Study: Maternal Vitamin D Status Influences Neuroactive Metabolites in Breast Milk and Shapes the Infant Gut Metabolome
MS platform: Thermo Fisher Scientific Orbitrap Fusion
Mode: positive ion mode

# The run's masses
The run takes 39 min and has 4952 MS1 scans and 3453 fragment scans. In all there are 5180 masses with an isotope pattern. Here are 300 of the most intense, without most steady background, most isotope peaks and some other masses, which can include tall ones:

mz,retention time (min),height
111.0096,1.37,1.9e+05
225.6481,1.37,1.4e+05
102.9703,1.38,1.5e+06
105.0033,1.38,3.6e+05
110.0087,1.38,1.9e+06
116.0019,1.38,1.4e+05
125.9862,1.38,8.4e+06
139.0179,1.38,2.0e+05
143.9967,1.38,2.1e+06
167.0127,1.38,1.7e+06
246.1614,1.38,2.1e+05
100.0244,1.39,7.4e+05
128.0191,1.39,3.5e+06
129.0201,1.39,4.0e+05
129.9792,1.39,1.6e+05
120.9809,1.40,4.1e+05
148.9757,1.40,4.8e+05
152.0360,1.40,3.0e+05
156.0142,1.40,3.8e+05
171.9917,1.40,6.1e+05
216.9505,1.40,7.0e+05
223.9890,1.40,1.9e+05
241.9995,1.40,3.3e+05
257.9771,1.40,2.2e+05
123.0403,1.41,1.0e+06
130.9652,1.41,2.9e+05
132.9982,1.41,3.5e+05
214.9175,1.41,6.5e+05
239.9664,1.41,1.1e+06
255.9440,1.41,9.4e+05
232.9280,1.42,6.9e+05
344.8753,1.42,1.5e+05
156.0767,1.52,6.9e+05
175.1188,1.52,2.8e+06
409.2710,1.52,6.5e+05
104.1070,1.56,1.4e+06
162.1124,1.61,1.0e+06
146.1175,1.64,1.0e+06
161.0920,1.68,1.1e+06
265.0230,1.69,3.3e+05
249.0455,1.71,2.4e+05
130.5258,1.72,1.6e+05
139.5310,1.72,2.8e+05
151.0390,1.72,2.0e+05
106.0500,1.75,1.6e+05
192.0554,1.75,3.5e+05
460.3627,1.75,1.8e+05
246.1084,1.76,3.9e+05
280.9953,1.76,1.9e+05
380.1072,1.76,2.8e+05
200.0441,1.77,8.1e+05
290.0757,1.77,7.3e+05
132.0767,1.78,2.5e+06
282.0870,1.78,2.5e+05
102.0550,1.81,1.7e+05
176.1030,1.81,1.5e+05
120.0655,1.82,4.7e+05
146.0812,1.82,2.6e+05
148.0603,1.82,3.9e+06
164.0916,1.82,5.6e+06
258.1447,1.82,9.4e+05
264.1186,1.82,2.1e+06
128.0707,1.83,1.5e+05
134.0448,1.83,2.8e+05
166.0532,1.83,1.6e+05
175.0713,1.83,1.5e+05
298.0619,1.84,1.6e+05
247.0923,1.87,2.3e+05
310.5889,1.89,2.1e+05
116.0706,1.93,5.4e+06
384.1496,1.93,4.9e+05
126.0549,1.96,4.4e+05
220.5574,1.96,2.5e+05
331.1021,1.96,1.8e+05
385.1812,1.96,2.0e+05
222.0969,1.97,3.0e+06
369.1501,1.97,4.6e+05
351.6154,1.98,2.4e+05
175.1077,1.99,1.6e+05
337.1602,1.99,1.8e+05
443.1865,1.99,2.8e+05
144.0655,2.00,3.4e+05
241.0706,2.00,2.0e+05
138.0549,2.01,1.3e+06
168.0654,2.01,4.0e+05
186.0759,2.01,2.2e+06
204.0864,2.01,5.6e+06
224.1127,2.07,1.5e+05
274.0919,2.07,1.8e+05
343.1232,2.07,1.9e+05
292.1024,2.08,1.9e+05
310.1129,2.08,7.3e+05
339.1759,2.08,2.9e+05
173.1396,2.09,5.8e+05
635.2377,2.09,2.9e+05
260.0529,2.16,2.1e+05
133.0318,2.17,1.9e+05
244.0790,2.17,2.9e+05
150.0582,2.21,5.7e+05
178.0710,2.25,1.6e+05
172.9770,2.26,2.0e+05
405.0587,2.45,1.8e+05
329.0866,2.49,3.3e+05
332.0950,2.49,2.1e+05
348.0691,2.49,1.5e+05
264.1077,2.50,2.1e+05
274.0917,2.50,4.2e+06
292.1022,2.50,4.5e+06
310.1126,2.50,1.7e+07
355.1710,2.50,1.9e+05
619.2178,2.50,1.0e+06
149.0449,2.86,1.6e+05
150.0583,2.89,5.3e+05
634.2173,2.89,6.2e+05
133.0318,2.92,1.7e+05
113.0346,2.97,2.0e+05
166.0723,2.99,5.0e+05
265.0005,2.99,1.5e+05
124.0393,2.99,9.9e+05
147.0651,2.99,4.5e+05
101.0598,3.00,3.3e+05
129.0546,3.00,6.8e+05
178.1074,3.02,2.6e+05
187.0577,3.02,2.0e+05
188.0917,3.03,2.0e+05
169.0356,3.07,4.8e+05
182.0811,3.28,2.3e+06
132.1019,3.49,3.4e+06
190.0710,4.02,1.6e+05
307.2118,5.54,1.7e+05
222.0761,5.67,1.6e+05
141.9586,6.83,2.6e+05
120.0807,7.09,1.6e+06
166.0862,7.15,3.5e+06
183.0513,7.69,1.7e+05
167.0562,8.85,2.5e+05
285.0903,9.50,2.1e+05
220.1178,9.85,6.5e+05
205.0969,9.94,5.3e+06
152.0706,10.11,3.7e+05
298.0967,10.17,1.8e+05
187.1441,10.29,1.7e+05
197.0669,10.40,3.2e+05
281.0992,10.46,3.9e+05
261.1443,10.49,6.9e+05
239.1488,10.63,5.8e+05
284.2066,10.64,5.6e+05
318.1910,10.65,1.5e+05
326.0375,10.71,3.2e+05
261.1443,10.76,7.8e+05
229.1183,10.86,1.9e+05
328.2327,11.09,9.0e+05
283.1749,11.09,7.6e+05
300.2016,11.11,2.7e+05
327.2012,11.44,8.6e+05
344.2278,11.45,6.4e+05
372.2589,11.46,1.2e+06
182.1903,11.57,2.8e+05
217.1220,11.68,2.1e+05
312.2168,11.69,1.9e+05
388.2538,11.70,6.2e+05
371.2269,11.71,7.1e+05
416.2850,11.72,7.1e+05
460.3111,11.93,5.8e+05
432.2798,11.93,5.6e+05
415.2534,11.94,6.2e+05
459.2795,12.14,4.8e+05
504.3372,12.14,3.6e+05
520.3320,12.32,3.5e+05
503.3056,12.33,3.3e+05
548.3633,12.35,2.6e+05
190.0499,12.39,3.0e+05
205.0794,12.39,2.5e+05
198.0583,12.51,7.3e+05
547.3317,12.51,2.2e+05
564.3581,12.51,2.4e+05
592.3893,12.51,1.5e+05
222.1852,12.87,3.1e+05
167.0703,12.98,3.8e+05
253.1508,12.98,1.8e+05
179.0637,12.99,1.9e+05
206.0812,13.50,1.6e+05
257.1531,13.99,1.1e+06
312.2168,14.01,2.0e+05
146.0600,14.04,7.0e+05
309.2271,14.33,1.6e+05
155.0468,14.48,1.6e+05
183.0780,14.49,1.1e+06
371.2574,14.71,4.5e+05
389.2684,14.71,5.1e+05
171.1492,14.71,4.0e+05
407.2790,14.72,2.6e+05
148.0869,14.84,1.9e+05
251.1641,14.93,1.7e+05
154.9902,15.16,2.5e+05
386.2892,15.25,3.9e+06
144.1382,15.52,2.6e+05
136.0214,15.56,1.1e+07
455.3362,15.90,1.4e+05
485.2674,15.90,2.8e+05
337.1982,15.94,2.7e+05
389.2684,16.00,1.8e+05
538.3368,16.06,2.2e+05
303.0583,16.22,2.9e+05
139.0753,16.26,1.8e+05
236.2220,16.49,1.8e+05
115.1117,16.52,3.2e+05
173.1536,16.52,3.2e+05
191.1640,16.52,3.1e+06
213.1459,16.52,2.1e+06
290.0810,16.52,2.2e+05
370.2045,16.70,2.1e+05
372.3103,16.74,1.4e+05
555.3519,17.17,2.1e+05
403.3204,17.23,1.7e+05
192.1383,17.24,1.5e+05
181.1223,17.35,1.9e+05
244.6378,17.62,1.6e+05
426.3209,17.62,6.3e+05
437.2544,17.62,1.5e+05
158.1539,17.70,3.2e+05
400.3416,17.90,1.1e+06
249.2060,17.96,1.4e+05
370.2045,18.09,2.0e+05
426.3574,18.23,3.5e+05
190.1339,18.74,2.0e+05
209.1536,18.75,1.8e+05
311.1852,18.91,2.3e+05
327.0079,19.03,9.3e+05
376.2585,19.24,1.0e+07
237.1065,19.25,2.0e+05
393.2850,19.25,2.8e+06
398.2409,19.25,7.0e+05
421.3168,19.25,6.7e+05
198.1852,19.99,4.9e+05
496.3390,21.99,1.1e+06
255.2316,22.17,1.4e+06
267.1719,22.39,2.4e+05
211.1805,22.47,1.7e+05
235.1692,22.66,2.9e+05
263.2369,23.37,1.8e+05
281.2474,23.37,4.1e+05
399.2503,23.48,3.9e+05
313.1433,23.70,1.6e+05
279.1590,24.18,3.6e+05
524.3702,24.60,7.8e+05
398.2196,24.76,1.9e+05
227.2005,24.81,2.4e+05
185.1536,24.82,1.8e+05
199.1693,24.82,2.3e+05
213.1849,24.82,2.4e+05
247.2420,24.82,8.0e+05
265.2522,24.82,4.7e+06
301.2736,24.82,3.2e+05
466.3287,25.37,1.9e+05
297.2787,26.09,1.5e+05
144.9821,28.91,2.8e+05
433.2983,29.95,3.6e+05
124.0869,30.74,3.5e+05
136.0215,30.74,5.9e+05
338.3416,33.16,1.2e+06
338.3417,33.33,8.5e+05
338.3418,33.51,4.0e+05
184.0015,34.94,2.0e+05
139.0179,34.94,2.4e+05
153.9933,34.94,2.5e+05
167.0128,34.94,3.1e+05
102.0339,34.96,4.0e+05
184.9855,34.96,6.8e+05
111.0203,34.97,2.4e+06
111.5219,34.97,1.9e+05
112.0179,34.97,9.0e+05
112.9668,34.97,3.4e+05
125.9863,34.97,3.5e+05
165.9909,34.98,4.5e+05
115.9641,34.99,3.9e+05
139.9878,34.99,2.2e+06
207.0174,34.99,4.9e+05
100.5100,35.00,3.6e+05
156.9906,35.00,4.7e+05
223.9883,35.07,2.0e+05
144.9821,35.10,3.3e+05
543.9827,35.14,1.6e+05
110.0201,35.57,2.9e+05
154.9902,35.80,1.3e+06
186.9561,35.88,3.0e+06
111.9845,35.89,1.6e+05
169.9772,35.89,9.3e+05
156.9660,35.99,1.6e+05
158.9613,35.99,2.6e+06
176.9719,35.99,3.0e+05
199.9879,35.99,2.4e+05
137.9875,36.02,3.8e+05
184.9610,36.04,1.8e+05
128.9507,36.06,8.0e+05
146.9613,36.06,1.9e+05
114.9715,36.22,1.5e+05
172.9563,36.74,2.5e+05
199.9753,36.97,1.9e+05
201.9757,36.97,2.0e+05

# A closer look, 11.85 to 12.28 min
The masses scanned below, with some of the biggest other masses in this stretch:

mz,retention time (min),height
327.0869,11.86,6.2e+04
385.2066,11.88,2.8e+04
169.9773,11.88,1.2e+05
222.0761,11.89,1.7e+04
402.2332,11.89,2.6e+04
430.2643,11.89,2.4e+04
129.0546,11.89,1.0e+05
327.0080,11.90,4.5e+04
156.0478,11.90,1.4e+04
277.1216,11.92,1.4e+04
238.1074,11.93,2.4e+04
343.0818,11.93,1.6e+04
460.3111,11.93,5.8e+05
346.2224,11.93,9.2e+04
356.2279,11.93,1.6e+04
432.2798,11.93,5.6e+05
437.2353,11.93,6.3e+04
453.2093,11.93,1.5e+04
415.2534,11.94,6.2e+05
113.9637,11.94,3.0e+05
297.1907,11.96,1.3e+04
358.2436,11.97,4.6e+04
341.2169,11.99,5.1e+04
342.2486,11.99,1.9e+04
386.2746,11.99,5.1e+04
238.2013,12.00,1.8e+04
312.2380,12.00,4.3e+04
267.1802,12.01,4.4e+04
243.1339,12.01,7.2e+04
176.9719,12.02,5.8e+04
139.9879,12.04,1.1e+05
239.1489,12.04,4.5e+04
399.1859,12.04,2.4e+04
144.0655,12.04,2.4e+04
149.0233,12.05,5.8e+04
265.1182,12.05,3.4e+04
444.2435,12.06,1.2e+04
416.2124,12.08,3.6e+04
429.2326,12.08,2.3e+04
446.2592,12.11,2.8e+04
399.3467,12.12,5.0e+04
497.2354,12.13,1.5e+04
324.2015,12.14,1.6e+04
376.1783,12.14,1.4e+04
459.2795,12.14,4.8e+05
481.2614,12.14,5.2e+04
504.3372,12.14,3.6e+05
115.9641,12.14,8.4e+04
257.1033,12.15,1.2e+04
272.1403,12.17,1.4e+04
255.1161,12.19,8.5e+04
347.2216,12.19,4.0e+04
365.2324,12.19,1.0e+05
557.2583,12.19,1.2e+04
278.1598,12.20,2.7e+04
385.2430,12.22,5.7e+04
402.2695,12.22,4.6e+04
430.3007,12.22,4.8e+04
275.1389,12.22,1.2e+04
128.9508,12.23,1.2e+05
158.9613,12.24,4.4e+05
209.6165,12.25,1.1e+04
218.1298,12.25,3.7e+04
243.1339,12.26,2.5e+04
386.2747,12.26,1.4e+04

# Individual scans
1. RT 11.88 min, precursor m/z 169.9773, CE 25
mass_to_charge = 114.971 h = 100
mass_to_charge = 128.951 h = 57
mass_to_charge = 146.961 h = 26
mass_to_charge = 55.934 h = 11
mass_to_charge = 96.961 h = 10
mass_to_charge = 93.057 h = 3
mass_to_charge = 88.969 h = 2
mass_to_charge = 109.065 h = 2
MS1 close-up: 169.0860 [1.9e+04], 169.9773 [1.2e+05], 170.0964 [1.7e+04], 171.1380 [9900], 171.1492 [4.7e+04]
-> Reads as inorganic or metal-containing ion. Confidence 0.80.

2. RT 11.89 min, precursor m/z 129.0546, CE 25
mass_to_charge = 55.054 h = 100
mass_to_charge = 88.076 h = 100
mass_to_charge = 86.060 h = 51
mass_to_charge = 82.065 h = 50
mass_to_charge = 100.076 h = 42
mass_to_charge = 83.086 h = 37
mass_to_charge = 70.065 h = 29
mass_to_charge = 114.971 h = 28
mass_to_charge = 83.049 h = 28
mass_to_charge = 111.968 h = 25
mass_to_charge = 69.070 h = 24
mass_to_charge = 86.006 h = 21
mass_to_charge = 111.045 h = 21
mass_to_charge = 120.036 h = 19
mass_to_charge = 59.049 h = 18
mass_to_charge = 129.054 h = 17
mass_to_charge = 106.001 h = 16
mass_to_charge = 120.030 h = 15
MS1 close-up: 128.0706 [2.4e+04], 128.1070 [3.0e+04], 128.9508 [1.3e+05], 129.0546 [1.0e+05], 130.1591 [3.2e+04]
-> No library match. No formula scored well. Precursor loses C2H2O3 to 55.054. By mass alone: 111.045 C6H7O2+, 83.049 C5H7O+, 69.070 C5H9+, 59.049 C3H7O+, 55.054 C4H7+. The spectrum may be mixed.

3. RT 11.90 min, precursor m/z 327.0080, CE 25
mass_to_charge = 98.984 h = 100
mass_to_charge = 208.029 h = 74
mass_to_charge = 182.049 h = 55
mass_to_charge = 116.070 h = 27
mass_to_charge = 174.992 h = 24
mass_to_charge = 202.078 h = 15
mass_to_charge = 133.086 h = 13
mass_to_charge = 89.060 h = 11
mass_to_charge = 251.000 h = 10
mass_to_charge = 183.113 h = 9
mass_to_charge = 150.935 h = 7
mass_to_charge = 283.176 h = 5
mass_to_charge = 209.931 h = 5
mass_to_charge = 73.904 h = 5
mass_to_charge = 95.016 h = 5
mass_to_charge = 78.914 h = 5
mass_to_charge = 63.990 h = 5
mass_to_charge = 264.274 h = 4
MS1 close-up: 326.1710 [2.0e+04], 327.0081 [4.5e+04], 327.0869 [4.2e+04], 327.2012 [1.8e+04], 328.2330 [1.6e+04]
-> Tentative composition C9H19Cl3O4P+. The spectrum may be mixed.

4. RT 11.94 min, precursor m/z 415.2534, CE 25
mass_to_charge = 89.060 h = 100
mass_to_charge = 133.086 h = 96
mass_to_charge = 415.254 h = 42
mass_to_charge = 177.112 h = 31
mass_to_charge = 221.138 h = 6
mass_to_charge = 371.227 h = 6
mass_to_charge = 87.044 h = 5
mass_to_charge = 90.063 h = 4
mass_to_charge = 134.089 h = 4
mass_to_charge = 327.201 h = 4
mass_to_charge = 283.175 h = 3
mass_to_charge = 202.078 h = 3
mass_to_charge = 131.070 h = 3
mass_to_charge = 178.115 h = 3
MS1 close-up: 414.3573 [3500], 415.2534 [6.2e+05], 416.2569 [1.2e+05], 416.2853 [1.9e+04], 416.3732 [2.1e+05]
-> Level 2: Nonaethylene glycol | C18H38O10 | [M+H]+ | OCCOCCOCCOCCOCCOCCOCCOCCOCCO. Class: Organic oxygen compounds / Organooxygen compounds.
Fragment ions: 415.254 precursor; 371.227 C16H35O9+; 327.201 C14H31O8+; 283.175 C12H27O7+; 221.138 C10H21O5+; 177.112 C8H17O4+; 133.086 C6H13O3+; 131.070 C6H11O3+; 89.060 C4H9O2+; 87.044 C4H7O2+

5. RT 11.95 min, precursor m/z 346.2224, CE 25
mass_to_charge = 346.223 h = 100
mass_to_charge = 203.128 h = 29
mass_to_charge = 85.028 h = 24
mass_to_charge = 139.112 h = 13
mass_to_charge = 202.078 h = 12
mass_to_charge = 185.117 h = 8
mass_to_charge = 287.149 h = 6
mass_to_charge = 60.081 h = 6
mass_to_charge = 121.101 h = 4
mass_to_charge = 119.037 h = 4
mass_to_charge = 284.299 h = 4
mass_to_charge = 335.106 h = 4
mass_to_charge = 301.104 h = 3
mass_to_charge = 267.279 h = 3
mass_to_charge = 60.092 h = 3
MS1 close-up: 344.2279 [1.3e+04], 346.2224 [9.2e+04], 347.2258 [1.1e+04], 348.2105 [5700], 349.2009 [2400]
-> acylcarnitine; CAR 10:1;O2; C17H31NO6; [M+H]+.
Fragment ions: 346.223 precursor; 287.149 C14H23O6+; 203.128 C10H19O4+; 185.117 C10H17O3+; 139.112 C9H15O+; 121.101 C9H13+; 119.037 C7H5NO+•; 85.028 C4H5O2+; 60.081 C3H10N+

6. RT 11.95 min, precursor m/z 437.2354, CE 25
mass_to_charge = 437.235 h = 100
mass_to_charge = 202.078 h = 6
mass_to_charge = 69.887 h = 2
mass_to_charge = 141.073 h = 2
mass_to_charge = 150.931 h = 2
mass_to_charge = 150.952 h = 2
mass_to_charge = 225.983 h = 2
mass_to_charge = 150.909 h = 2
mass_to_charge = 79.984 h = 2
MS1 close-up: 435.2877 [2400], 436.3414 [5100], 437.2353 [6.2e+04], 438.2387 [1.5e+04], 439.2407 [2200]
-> Elutes with scan 4, and together they fit one molecule, C18H38O10, as [M+H]+ there and [M+Na]+ here. So this ion is probably C18H38NaO10+.

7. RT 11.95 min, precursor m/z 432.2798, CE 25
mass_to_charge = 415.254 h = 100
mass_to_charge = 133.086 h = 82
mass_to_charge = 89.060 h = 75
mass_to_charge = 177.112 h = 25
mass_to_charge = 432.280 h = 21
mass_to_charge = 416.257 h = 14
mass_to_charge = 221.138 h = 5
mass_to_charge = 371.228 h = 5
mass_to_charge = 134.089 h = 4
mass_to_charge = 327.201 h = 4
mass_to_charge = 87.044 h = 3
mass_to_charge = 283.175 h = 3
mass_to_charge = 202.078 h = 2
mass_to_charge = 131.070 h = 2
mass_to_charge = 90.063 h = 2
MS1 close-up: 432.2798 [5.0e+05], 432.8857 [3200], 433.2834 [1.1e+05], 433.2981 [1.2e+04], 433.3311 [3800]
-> Comes out with scan 4, and the two masses fit one molecule, C18H38O10, as [M+H]+ there and [M+NH4]+ here. Likely Nonaethylene glycol, OCCOCCOCCOCCOCCOCCOCCOCCOCCO (C18H38O10, [M+NH4]+). Confidence 0.86. Likely class: Organooxygen compounds.
Fragment ions: 432.280 precursor; 415.254 C18H39O10+; 371.228 C16H35O9+; 221.138 C10H21O5+; 177.112 C8H17O4+; 133.086 C6H13O3+; 89.060 C4H9O2+
Candidates for C18H38O10 [M+NH4]+, with the chance of each: Nonaethylene glycol, OCCOCCOCCOCCOCCOCCOCCOCCOCCO, p=0.86; none of these, p=0.14

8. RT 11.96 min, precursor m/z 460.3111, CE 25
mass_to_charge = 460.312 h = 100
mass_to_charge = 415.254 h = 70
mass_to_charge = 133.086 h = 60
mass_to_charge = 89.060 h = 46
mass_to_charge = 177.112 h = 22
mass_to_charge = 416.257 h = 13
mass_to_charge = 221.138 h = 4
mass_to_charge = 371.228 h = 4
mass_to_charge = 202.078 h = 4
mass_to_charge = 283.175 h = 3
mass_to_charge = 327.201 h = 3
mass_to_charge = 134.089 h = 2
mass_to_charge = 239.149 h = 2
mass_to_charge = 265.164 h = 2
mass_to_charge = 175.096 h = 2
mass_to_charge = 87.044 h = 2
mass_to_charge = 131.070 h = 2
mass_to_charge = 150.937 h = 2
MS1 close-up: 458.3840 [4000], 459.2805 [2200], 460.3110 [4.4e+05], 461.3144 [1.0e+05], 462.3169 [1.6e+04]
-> Tentatively PEG-10EO, CCOCCOCCOCCOCCOCCOCCOCCOCCOCCO (C20H42O10, [M+NH4]+). Confidence 0.54. Likely class: Organooxygen compounds.
Fragment ions: 460.312 precursor; 415.254 C18H39O10+; 371.228 C16H35O9+; 283.175 C12H27O7+; 221.138 C10H21O5+; 177.112 C8H17O4+; 133.086 C6H13O3+; 89.060 C4H9O2+
Candidates for C20H42O10 [M+NH4]+, with the chance of each: PEG-10EO, CCOCCOCCOCCOCCOCCOCCOCCOCCOCCO, p=0.54; none of these, p=0.46

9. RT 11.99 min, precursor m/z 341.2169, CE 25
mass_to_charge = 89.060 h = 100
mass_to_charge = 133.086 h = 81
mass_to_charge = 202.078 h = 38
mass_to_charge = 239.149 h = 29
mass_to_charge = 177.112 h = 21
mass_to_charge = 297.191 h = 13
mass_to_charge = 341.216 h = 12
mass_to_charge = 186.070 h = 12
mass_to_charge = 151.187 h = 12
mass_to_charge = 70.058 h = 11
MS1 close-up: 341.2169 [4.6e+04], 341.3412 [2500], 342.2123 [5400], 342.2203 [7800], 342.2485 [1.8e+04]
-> Tentative composition C15H33O8+. Confidence 0.58. Likely class: Organooxygen compounds.
Fragment ions: 341.216 precursor; 297.191 C13H29O7+; 239.149 C10H23O6+; 177.112 C8H17O4+; 133.086 C6H13O3+; 89.060 C4H9O2+
Candidates for C15H32O8 [M+H]+, with the chance of each: COCCOCCOCCOCCOCCOCCOCCO, p=0.11; CC(O)COCCOCCOCCOCCOCCOCCO, p=0.05; CC(COCCOCCOCCOCCOCCO)OCCO (in silico), p=0.04; none of these, p=0.80

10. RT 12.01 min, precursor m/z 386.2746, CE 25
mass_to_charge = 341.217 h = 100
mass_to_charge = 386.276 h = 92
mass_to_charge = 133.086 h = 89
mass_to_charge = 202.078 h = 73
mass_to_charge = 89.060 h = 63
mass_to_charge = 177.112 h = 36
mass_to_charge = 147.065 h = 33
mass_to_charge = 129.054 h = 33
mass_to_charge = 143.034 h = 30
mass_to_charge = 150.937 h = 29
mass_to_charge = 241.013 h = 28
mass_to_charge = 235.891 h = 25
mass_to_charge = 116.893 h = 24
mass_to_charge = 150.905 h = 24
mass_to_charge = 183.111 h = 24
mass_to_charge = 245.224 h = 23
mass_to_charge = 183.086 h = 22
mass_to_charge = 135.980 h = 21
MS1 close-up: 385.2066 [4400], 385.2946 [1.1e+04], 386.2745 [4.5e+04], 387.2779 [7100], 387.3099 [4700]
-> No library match. No formula scored well. Precursor loses C2H7N to 341.217. By mass alone: 133.086 C6H13O3+, 129.054 C6H9O3+, 89.060 C4H9O2+.

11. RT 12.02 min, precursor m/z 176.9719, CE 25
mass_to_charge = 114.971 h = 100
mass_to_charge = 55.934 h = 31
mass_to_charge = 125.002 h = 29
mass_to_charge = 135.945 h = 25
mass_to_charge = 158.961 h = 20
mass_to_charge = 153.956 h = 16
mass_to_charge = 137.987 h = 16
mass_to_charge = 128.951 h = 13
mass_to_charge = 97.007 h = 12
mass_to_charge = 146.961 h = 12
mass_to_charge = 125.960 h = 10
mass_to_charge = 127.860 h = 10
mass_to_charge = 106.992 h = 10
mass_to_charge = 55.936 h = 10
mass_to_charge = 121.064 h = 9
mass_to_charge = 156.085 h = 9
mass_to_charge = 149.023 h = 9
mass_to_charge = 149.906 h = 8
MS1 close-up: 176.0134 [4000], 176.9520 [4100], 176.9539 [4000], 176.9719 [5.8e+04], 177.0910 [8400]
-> Reads as inorganic or metal-containing ion. Confidence 0.80.

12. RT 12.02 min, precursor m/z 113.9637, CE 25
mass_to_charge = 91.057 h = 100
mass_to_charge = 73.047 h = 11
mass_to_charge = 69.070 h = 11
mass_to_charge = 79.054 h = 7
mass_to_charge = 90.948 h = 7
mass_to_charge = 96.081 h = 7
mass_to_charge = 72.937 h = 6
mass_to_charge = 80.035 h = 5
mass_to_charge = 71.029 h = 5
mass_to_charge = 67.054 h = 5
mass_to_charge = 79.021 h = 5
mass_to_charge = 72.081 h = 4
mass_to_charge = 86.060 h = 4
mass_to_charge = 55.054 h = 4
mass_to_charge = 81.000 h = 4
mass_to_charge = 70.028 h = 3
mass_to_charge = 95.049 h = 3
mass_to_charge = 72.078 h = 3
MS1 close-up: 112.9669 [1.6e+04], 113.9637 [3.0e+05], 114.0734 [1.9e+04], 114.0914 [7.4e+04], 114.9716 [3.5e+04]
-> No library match. No formula scored well.

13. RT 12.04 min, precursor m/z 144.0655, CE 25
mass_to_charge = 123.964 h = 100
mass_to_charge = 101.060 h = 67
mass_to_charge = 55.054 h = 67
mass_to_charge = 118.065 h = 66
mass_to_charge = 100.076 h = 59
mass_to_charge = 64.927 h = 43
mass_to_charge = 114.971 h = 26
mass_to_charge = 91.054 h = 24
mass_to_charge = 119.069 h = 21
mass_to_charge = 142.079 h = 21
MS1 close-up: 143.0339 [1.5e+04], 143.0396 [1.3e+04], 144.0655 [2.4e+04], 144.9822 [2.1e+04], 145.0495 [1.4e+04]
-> Tentative composition C6H10NO3+. A better scan would help confirm this. Much of the strong signal is not assigned to this ion. The spectrum may be mixed.

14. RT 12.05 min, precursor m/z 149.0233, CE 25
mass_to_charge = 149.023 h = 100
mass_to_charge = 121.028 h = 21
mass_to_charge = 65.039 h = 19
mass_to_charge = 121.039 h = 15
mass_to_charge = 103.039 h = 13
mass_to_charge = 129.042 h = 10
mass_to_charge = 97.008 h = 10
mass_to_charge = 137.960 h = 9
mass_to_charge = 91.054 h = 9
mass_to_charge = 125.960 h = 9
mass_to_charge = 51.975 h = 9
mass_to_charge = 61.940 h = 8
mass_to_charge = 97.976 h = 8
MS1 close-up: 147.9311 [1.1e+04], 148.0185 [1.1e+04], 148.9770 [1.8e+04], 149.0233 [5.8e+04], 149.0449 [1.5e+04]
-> Composition C8H5O3+; not identified further.

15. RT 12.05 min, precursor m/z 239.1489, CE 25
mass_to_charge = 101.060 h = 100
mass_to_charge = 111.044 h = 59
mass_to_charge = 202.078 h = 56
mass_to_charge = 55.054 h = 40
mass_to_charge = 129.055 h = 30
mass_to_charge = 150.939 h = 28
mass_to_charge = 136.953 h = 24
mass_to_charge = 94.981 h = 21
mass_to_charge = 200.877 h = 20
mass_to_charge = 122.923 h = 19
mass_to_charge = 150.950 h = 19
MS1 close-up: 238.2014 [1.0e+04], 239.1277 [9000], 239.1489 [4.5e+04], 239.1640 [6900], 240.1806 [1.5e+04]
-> Tentatively pentaethylene glycol, OCCOCCOCCOCCOCCO or a related isomer (C10H22O6, [M+H]+). A better scan would help confirm this. Confidence 0.67.
Fragment ions: 129.055 C6H9O3+; 111.044 C6H7O2+; 101.060 C5H9O2+; 55.054 C4H7+
Candidates for C10H22O6 [M+H]+, with the chance of each: pentaethylene glycol, OCCOCCOCCOCCOCCO, p=0.32; none of these, p=0.68

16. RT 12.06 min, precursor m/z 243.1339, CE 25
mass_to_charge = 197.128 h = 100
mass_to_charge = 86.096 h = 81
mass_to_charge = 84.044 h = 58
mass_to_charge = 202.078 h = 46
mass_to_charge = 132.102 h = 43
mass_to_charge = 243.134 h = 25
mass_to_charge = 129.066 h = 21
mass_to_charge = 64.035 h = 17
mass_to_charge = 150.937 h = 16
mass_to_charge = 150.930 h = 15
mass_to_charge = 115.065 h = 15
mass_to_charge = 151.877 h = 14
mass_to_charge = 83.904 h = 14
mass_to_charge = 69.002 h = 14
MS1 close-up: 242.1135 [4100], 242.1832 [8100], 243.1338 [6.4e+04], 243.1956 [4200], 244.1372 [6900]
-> Ion C11H19N2O4+, likely [M+H]+ of C11H18N2O4; structure open. Confidence 0.78.
Fragment ions: 243.134 precursor; 197.128 C10H17N2O2+; 132.102 C6H14NO2+; 129.066 C5H9N2O2+; 86.096 C5H12N+; 84.044 C4H6NO+
Candidates for C11H18N2O4 [M+H]+, with the chance of each: 3-(5-butan-2-yl-3,6-dioxopiperazin-2-yl)propanoic acid, CCC(C)C1NC(=O)C(CCC(=O)O)NC1=O, p=0.07; PyroglutamylIsoleucine, CCC(C)C(NC(=O)C1CCC(=O)N1)C(=O)O, p=0.06; Pyroglutamylleucine, CC(C)CC(NC(=O)C1CCC(=O)N1)C(=O)O, p=0.05; none of these, p=0.82

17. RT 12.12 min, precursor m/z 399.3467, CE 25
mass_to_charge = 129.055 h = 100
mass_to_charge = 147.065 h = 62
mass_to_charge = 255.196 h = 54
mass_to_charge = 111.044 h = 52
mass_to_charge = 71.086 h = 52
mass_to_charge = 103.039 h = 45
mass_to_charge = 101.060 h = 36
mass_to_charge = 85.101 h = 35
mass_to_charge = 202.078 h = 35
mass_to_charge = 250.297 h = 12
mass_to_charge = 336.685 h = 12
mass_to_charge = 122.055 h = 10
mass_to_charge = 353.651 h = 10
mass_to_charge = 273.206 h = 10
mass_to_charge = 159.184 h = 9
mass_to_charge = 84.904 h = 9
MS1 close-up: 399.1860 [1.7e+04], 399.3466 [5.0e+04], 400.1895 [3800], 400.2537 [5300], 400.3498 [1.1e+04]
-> Ion C24H47O4+, likely [M+H]+ of C24H46O4; structure open. Confidence 0.97. Likely class: Fatty Acyls.
Fragment ions: 273.206 C15H29O4+; 255.196 C15H27O3+; 147.065 C6H11O4+; 129.055 C6H9O3+; 111.044 C6H7O2+; 103.039 C4H7O3+; 101.060 C5H9O2+; 85.101 C6H13+; 71.086 C5H11+
Candidates for C24H46O4 [M+H]+, with the chance of each: bis(7-methyloctyl) hexanedioate, CC(C)CCCCCCOC(=O)CCCCC(=O)OCCCCCCC(C)C, p=0.21; bis(3,5,5-trimethylhexyl) hexanedioate, CC(CCOC(=O)CCCCC(=O)OCCC(C)CC(C)(C)C)CC(C)(C)C, p=0.05; none of these, p=0.74

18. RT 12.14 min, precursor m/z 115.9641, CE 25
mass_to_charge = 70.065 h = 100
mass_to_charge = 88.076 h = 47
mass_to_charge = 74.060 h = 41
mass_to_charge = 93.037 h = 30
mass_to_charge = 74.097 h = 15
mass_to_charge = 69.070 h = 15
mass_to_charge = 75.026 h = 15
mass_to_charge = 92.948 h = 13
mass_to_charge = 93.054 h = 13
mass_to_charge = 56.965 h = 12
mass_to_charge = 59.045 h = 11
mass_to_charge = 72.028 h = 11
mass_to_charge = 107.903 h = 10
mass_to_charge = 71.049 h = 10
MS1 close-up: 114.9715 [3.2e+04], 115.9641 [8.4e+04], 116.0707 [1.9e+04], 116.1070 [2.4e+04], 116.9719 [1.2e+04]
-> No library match. No formula scored well.

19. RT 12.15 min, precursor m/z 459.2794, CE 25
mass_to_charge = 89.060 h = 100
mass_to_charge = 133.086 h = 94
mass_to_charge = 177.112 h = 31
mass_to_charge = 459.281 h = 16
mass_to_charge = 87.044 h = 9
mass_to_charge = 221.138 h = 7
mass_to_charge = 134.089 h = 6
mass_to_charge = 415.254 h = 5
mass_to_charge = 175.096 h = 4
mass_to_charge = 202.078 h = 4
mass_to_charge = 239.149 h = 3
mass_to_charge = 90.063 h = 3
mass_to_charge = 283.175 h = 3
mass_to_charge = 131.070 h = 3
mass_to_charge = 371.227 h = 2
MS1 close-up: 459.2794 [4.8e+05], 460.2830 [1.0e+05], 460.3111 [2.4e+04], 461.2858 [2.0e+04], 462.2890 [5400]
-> Putatively decaethylene glycol (C20H42O11, [M+H]+): OCCOCCOCCOCCOCCOCCOCCOCCOCCOCCO. Belongs to Organic oxygen compounds > Organooxygen compounds.
Fragment ions: 459.281 precursor; 415.254 C18H39O10+; 371.227 C16H35O9+; 283.175 C12H27O7+; 239.149 C10H23O6+; 221.138 C10H21O5+; 177.112 C8H17O4+; 175.096 C8H15O4+; 133.086 C6H13O3+; 131.070 C6H11O3+; 89.060 C4H9O2+; 87.044 C4H7O2+

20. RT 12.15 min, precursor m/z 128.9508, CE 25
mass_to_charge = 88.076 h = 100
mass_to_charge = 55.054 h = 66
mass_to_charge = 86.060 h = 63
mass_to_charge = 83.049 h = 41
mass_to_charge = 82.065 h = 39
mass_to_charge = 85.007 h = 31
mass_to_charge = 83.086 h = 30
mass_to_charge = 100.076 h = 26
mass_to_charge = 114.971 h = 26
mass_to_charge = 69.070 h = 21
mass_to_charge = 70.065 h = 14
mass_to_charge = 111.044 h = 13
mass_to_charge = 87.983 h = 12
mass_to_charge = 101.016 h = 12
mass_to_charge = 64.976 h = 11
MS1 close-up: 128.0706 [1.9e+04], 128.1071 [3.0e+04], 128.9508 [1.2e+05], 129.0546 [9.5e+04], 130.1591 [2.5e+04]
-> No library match. No formula scored well.

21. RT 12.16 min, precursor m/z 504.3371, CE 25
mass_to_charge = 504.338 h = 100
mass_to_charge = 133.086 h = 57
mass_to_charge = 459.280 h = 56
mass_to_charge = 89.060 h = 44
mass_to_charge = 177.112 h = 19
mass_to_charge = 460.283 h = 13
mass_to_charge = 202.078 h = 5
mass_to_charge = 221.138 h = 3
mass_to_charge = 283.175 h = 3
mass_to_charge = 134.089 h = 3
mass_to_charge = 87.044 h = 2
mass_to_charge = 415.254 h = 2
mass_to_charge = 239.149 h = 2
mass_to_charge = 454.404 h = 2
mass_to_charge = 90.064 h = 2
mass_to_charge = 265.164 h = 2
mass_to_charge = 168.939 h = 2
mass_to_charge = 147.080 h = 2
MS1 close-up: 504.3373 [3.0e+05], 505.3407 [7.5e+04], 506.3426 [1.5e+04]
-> Tentatively CCOCCOCCOCCOCCOCCOCCOCCOCCOCCOCCO (C22H46O11, [M+NH4]+). Confidence 0.62. Likely class: Organooxygen compounds.
Fragment ions: 504.338 precursor; 459.280 C20H43O11+; 415.254 C18H39O10+; 283.175 C12H27O7+; 221.138 C10H21O5+; 177.112 C8H17O4+; 133.086 C6H13O3+; 89.060 C4H9O2+; 87.044 C4H7O2+
Candidates for C22H46O11 [M+NH4]+, with the chance of each: CCOCCOCCOCCOCCOCCOCCOCCOCCOCCOCCO, p=0.62; OCCOCCOCCOCCOCCCCOCCOCCOCCOCCOCCO, p=0.03; none of these, p=0.35

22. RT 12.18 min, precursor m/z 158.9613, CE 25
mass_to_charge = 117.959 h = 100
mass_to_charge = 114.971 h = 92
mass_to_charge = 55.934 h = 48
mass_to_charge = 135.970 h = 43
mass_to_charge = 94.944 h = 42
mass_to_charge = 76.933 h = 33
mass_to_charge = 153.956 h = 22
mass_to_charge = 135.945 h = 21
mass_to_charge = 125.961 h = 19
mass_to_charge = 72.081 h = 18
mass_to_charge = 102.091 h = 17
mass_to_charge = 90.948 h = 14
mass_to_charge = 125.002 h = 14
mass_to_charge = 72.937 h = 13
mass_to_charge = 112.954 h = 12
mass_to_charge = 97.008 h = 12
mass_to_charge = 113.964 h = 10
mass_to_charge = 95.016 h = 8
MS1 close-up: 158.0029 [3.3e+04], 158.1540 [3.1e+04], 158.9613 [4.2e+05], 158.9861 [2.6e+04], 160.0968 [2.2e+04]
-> Reads as salt cluster ion. Confidence 0.80.

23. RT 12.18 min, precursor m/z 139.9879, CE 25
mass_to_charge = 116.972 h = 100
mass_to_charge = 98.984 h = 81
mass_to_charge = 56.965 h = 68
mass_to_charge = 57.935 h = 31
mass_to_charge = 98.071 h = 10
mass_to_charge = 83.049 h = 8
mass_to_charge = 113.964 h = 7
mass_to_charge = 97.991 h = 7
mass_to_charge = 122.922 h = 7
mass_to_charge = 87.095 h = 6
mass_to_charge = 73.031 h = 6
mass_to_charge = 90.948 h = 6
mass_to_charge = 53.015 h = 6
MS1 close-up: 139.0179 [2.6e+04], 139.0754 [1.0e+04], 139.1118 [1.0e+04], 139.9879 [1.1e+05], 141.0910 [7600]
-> Reads as inorganic or metal-containing ion. Confidence 0.80.

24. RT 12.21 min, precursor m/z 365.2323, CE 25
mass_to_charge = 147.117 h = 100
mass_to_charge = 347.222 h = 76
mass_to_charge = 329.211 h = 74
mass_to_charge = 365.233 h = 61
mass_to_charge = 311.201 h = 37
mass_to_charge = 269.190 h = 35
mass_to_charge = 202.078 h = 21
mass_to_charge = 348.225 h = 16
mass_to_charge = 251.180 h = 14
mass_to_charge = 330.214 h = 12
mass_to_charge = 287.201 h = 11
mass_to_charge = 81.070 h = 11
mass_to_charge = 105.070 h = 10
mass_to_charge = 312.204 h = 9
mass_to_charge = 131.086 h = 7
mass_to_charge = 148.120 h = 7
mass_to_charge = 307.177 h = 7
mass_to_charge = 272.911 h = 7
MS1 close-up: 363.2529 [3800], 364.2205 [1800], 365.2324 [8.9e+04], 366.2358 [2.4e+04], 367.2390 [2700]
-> Ion C21H33O5+, likely [M+H]+ of C21H32O5; structure open. Confidence 0.78.
Fragment ions: 365.233 precursor; 347.222 C21H31O4+; 329.211 C21H29O3+; 311.201 C21H27O2+; 287.201 C19H27O2+; 269.190 C19H25O+; 251.180 C19H23+; 147.117 C11H15+; 131.086 C10H11+; 105.070 C8H9+; 81.070 C6H9+
Candidates for C21H32O5 [M+H]+, with the chance of each: CC12CCC(O)CC1=CC=C1C2C(O)CC2(C)C1CCC2(O)C(O)CO, p=0.20; CC12C(=CC(=O)CC1O)CCC1C2CCC2(C)C1CCC2(O)C(O)CO, p=0.03; none of these, p=0.77

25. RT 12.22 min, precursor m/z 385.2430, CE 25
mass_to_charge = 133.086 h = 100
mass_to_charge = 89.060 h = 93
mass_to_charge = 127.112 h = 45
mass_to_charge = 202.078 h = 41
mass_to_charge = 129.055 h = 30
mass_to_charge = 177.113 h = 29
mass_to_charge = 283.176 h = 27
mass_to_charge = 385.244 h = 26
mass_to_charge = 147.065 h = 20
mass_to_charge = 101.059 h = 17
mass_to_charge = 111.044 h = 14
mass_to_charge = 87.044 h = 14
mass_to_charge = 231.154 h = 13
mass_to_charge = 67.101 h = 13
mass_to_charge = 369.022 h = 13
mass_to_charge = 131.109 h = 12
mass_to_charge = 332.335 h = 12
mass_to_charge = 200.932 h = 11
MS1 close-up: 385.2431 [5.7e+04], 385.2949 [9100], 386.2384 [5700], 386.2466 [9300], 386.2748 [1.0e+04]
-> Best formula C17H36O9 as [M+H]+; not identified further.
Fragment ions: 385.244 precursor; 283.176 C12H27O7+; 177.113 C8H17O4+; 147.065 C6H11O4+; 133.086 C6H13O3+; 129.055 C6H9O3+; 127.112 C8H15O+; 111.044 C6H7O2+; 101.059 C5H9O2+; 89.060 C4H9O2+; 87.044 C4H7O2+

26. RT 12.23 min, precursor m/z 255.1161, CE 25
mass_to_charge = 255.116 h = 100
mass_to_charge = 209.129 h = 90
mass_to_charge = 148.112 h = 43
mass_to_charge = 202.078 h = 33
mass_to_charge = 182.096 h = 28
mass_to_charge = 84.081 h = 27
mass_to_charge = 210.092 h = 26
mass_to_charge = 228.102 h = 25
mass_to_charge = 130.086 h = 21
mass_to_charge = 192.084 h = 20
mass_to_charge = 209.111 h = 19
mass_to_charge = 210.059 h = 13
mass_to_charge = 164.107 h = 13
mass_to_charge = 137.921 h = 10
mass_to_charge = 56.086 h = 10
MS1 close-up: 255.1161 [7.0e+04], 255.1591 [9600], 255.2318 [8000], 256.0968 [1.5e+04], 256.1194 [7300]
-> Ion C12H19N2O2S+; neutral C12H18N2O2S, RDBE 5; structure open.
Fragment ions: 255.116 precursor; 210.059 C10H12NO2S+; 209.129 C11H17N2O2+; 209.111 C11H17N2S+; 192.084 C11H14NS+; 164.107 C10H14NO+; 148.112 C10H14N+; 130.086 C6H12NO2+; 84.081 C5H10N+

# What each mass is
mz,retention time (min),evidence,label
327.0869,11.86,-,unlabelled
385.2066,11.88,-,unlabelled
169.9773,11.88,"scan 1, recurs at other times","probably an inorganic or metal-containing ion (perhaps background, or a peak's tail)"
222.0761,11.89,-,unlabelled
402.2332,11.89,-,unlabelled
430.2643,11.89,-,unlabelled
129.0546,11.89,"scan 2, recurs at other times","unlabelled (perhaps background, or a peak's tail)"
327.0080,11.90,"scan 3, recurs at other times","tentatively C9H19Cl3O4P+ (the spectrum may be mixed) (perhaps background, or a peak's tail)"
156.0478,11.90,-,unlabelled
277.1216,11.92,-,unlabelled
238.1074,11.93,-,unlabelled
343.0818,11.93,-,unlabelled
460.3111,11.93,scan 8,"tentatively PEG-10EO, C20H42O10 [M+NH4]+, usually a lab contaminant"
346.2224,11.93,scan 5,"CAR 10:1;O2, C17H31NO6 [M+H]+"
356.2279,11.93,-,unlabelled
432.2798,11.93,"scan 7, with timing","probably [M+NH4]+ of the molecule that gives 415.2534 (putatively Nonaethylene glycol), usually a lab contaminant"
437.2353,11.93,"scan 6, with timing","probably [M+Na]+ of the molecule that gives 415.2534 (putatively Nonaethylene glycol), usually a lab contaminant"
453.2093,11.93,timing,"probably [M+K]+ of the molecule that gives 415.2534 (putatively Nonaethylene glycol), usually a lab contaminant"
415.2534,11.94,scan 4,"putatively Nonaethylene glycol, C18H38O10 [M+H]+, usually a lab contaminant"
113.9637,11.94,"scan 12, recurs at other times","unlabelled (perhaps background, or a peak's tail)"
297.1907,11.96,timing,"probably an in-source fragment of the molecule that gives 341.2169 (tentatively C15H33O8+), in a PEG-type series, so probably a contaminant"
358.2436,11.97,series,"probably an ethoxylated polymer, in a series 44.026 Da apart in neutral mass"
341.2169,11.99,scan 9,"tentatively C15H33O8+, in a PEG-type series, so probably a contaminant"
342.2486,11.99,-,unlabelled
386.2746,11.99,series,"probably an ethoxylated polymer, in a series 44.026 Da apart in neutral mass"
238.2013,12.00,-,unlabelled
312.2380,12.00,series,"probably an ethoxylated polymer, in a series 44.026 Da apart in neutral mass"
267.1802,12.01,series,"probably an ethoxylated polymer, in a series 44.026 Da apart in neutral mass"
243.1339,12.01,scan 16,probably C11H18N2O4 [M+H]+
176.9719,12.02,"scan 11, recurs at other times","probably an inorganic or metal-containing ion (perhaps background, or a peak's tail)"
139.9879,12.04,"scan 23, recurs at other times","probably an inorganic or metal-containing ion (perhaps background, or a peak's tail)"
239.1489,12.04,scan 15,"tentatively pentaethylene glycol or an isomer, C10H22O6 [M+H]+, usually a lab contaminant"
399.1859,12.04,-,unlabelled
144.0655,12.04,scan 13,tentatively C6H10NO3+ (the spectrum may be mixed)
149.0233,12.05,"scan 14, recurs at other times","probably C8H5O3+ (perhaps background, or a peak's tail)"
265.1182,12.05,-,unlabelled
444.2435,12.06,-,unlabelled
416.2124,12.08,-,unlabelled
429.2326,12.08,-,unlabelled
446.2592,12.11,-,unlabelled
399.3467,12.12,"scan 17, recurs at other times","probably C24H46O4 [M+H]+ (perhaps background, or a peak's tail)"
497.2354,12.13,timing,"probably [M+K]+ of the molecule that gives 459.2795 (putatively decaethylene glycol), usually a lab contaminant"
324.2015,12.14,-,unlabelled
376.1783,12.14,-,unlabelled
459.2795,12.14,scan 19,"putatively decaethylene glycol, C20H42O11 [M+H]+, usually a lab contaminant"
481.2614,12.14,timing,"probably [M+Na]+ of the molecule that gives 459.2795 (putatively decaethylene glycol), usually a lab contaminant"
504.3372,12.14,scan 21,"tentatively CCOCCOCCOCCOCCOCCOCCOCCOCCOCCOCCO, C22H46O11 [M+NH4]+, usually a lab contaminant"
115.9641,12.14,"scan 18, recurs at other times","unlabelled (perhaps background, or a peak's tail)"
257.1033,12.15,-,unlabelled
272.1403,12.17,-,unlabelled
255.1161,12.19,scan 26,C12H19N2O2S+
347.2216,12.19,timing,probably [M+H-H2O]+ of the molecule that gives 365.2324 (C21H32O5)
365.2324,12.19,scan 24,probably C21H32O5 [M+H]+
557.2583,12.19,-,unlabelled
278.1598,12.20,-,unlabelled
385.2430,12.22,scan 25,"probably C17H36O9 [M+H]+, in a PEG-type series, so probably a contaminant"
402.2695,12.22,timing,"probably [M+NH4]+ of the molecule that gives 385.2430 (C17H36O9), in a PEG-type series, so probably a contaminant"
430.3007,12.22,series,"probably an ethoxylated polymer, in a series 44.026 Da apart in neutral mass"
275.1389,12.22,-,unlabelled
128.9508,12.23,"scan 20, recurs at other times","unlabelled (perhaps background, or a peak's tail)"
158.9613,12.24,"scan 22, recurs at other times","probably a salt cluster ion (perhaps background, or a peak's tail)"
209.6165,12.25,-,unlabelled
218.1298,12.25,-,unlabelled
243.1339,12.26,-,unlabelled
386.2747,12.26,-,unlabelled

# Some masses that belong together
- At 11.94 min, 4 masses probably come from one molecule, putatively Nonaethylene glycol (C18H38O10), usually a lab contaminant: 415.2534 [M+H]+, 437.2353 [M+Na]+, 432.2798 [M+NH4]+ and 453.2093 [M+K]+.
- At 12.14 min, 3 masses probably come from one molecule, putatively decaethylene glycol (C20H42O11), usually a lab contaminant: 459.2795 [M+H]+, 481.2614 [M+Na]+ and 497.2354 [M+K]+.
- At 12.19 min, 2 masses probably come from one molecule, C21H32O5: 365.2324 [M+H]+ and 347.2216 [M+H-H2O]+.
- At 12.22 min, 2 masses probably come from one molecule, C17H36O9, in a PEG-type series, so probably a contaminant: 385.2430 [M+H]+ and 402.2695 [M+NH4]+.